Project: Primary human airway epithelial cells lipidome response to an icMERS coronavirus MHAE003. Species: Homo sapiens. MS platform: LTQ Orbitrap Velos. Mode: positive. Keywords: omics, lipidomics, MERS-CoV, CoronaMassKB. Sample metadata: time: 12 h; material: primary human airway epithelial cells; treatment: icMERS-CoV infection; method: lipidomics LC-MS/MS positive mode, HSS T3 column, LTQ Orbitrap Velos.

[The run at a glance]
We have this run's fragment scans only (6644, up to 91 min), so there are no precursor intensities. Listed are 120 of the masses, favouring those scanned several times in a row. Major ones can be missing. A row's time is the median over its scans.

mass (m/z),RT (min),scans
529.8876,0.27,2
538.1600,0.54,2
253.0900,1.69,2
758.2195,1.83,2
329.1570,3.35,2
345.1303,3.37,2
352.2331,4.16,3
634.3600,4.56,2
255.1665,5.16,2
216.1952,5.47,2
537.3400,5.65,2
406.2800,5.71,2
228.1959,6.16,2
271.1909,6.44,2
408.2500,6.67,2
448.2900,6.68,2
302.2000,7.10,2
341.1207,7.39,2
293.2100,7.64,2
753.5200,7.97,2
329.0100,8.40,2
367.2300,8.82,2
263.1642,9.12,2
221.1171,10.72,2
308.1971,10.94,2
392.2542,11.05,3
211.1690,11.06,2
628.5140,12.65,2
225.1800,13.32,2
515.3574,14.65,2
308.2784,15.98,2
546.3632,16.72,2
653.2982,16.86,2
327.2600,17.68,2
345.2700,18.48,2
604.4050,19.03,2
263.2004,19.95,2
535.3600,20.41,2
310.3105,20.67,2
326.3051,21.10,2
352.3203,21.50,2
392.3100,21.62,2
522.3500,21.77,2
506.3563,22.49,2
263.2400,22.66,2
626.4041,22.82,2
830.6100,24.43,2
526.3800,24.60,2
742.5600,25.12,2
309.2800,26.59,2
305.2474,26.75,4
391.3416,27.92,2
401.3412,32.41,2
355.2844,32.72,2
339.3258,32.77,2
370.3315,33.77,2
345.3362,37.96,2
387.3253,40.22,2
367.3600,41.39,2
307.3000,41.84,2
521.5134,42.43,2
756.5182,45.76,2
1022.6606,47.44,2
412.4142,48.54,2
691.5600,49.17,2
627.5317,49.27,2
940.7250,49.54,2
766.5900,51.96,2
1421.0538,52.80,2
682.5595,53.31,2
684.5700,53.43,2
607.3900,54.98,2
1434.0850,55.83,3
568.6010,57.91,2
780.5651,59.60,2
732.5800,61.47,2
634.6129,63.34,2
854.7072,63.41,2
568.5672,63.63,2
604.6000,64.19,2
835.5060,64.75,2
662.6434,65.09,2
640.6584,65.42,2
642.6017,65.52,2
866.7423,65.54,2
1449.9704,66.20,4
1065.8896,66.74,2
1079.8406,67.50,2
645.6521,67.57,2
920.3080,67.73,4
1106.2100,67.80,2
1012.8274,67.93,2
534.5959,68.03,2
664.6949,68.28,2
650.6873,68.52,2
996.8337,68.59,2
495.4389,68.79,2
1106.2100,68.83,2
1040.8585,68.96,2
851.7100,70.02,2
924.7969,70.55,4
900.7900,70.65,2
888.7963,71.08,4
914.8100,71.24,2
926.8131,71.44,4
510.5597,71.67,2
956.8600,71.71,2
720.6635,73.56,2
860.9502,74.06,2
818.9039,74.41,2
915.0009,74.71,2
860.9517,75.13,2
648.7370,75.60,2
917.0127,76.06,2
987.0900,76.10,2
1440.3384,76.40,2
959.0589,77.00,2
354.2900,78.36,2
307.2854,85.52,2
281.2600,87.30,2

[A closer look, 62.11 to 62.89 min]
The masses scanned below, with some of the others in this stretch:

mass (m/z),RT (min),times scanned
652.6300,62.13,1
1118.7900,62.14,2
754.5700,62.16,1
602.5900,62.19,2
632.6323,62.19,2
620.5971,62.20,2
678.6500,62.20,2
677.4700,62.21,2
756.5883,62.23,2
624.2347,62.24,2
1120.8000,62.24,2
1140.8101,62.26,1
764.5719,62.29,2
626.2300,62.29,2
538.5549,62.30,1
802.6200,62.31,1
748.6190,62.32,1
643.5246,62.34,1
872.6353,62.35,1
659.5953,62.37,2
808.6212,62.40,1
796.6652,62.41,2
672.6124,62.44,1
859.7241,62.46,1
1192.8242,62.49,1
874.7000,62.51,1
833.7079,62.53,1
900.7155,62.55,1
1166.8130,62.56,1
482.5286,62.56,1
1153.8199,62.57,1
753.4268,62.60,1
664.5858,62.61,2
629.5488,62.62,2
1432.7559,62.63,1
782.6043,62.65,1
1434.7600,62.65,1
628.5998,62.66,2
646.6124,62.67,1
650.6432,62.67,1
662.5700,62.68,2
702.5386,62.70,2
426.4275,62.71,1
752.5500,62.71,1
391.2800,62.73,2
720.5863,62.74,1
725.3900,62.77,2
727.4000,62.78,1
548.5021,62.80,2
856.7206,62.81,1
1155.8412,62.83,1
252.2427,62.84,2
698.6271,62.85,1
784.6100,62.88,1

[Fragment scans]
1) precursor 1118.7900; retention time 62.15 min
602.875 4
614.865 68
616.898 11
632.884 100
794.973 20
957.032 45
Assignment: Ion formula C60H112NO17+; adduct and structure open. This scan alone may not settle the call. Much of the strong signal is not assigned to this ion.

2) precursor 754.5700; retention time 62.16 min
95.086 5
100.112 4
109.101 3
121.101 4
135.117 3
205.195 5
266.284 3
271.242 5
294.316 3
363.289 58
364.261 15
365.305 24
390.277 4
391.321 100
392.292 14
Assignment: Best ion formula, uncertain: C43H81NO7P+. This scan alone may not settle the call.
Peaks:
391.321: C25H43O3+
365.305: C23H41O3+
364.261: C18H39NO4P+
363.289: C23H39O3+
271.242: C20H31+
205.195: C15H25+
100.112: C6H14N+
95.086: C7H11+

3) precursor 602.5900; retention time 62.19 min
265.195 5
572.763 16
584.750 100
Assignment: Likely inorganic or metal-containing ion.

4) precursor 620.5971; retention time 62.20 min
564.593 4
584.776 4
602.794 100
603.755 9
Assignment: Likely inorganic or metal-containing ion.

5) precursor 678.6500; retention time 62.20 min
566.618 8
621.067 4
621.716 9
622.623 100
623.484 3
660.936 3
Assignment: Likely inorganic or metal-containing ion.

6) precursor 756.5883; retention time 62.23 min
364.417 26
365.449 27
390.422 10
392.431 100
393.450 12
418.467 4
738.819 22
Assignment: Ion formula C43H83NO7P+; adduct and structure open. This scan alone may not settle the call. Much of the strong signal is not assigned to this ion.

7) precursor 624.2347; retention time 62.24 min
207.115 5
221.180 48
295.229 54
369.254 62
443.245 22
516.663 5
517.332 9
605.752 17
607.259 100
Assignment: Likely siloxane background ion. This scan alone may not settle the call.

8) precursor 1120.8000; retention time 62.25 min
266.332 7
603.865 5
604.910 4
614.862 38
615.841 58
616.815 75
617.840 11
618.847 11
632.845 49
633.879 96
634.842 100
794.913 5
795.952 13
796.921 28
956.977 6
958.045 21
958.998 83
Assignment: Best ion formula, uncertain: C60H112NO17+. What was isolated is the M+2 isotope of that ion.

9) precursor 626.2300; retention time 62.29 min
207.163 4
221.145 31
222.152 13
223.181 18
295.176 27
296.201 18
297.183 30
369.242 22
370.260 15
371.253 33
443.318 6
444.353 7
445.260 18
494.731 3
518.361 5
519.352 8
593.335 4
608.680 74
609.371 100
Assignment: Likely siloxane background ion. This scan alone may not settle the call.

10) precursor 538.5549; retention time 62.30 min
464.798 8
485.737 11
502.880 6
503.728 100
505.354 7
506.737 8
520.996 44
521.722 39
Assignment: Best ion formula, uncertain: C35H72NO2+. This scan alone may not settle the call.

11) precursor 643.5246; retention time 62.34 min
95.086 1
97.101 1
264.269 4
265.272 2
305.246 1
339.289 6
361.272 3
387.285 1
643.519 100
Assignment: Low-mass fragments fit 97.101 C7H13+, 95.086 C7H11+. Candidate ion formulas, none certain: C36H71N2O7+ 0.41. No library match.

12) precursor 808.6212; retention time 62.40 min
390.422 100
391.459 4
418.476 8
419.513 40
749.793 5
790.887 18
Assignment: Best ion formula, uncertain: C47H87NO7P+. This scan alone may not settle the call.

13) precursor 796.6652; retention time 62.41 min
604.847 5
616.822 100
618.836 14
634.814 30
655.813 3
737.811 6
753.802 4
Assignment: Ion formula C47H90NO8+; adduct and structure open. This scan alone may not settle the call. Much of the strong signal is not assigned to this ion.

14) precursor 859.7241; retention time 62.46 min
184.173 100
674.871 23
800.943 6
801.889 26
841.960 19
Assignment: Best ion formula, uncertain: C49H100N2O7P+. This scan alone may not settle the call. Much of the strong signal is not assigned to this ion.

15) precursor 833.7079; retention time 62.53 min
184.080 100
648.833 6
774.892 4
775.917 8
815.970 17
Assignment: Best ion formula, uncertain: C47H98N2O7P+. This scan alone may not settle the call.

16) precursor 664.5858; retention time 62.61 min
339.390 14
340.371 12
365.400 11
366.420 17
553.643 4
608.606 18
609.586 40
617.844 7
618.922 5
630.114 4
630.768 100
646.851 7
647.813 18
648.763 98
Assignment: Likely inorganic or metal-containing ion.

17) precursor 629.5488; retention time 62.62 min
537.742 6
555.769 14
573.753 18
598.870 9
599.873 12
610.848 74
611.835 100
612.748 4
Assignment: Likely inorganic or metal-containing ion.

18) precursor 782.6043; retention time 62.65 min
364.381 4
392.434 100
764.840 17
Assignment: Best ion formula, uncertain: C45H85NO7P+. This scan alone may not settle the call.

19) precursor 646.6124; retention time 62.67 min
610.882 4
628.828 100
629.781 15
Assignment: Ion formula C42H80NO3+; adduct and structure open. This scan alone may not settle the call. Much of the strong signal is not assigned to this ion.

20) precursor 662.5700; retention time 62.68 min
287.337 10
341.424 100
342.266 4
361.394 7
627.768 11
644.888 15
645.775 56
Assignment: Ion formula C41H76NO5+; adduct and structure open. This scan alone may not settle the call. Much of the strong signal is not assigned to this ion.

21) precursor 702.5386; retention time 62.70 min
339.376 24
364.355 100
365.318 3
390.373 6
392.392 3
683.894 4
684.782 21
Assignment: Ion formula C39H77NO7P+; adduct and structure open. This scan alone may not settle the call.

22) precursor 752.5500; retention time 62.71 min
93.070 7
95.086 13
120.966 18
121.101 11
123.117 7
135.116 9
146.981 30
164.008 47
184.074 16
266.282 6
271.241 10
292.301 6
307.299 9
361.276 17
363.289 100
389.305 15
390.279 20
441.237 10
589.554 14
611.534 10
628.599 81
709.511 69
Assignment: Precursor loses C2H8NO4P to 611.534. Low-mass fragments fit 135.116 C10H15+, 123.117 C9H15+, 121.101 C9H13+, 95.086 C7H11+, 93.070 C7H9+. No formula scored well. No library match.

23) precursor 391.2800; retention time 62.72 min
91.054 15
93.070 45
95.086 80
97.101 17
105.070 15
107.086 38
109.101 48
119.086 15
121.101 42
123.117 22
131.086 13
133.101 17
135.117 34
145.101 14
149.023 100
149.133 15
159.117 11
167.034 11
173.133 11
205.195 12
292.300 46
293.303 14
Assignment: Low-mass fragments fit 173.133 C13H17+, 159.117 C12H15+, 149.133 C11H17+, 145.101 C11H13+, 135.117 C10H15+, 133.101 C10H13+, 131.086 C10H11+, 123.117 C9H15+, 121.101 C9H13+, 119.086 C9H11+, 109.101 C8H13+, 107.086 C8H11+, 105.070 C8H9+, 97.101 C7H13+, 95.086 C7H11+, 93.070 C7H9+, 91.054 C7H7+. Commonly read as 91.054 (benzyl or tropylium), though other structures fit. No formula scored well. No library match.

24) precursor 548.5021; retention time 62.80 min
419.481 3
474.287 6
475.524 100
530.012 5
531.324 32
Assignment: Likely inorganic or metal-containing ion. This scan alone may not settle the call.

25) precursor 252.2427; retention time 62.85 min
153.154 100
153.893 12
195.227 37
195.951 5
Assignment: Ion formula C15H30N3+; adduct and structure open. This scan alone may not settle the call. Much of the strong signal is not assigned to this ion.

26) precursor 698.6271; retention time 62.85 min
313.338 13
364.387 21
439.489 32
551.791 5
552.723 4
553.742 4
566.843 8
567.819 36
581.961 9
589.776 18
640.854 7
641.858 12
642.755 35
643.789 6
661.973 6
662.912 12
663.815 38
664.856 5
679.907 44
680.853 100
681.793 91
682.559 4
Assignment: Best ion formula, uncertain: C42H84NO6+. Much of the strong signal is not assigned to this ion.

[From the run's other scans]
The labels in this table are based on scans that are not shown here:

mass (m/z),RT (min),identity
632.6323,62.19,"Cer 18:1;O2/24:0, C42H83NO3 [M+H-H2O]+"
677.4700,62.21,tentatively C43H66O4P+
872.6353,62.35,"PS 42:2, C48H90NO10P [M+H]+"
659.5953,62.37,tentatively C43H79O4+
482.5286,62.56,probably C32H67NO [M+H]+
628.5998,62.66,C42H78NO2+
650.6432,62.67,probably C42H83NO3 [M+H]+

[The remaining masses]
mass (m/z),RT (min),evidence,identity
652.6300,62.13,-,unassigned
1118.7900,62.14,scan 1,probably C60H112NO17+ (the spectrum may be mixed)
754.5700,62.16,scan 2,tentatively C43H81NO7P+
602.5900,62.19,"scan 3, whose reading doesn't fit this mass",unassigned
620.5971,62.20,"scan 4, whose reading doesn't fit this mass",unassigned
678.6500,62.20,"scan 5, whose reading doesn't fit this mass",unassigned
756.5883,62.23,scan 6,probably C43H83NO7P+ (the spectrum may be mixed)
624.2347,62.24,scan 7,probably a siloxane background ion
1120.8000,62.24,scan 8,perhaps an isotope peak of C60H112NO17+
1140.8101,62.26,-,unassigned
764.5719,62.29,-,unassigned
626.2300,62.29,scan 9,probably a siloxane background ion
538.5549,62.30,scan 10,tentatively C35H72NO2+
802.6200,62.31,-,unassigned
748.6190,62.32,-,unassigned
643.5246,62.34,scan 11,unassigned
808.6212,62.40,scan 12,tentatively C47H87NO7P+
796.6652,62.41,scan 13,probably C47H90NO8+ (the spectrum may be mixed)
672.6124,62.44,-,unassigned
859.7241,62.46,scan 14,tentatively C49H100N2O7P+ (the spectrum may be mixed)
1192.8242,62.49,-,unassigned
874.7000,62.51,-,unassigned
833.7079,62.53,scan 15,tentatively C47H98N2O7P+
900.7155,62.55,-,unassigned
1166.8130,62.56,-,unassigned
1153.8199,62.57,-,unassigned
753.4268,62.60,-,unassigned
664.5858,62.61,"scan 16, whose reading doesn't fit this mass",unassigned
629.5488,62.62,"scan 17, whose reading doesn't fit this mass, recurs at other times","unassigned (perhaps background, or a peak's tail)"
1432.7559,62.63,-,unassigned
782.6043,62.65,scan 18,tentatively C45H85NO7P+
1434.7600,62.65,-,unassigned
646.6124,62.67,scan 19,probably C42H80NO3+ (the spectrum may be mixed)
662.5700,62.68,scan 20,probably C41H76NO5+ (the spectrum may be mixed)
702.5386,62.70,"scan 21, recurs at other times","probably C39H77NO7P+ (perhaps background, or a peak's tail)"
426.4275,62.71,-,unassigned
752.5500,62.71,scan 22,unassigned
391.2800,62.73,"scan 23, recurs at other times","unassigned (perhaps background, or a peak's tail)"
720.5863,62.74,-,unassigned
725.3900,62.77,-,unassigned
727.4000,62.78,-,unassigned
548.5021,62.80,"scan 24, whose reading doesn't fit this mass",unassigned
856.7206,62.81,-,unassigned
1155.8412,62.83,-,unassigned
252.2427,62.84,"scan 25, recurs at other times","probably C15H30N3+ (the spectrum may be mixed) (perhaps background, or a peak's tail)"
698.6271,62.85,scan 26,tentatively C42H84NO6+ (the spectrum may be mixed)
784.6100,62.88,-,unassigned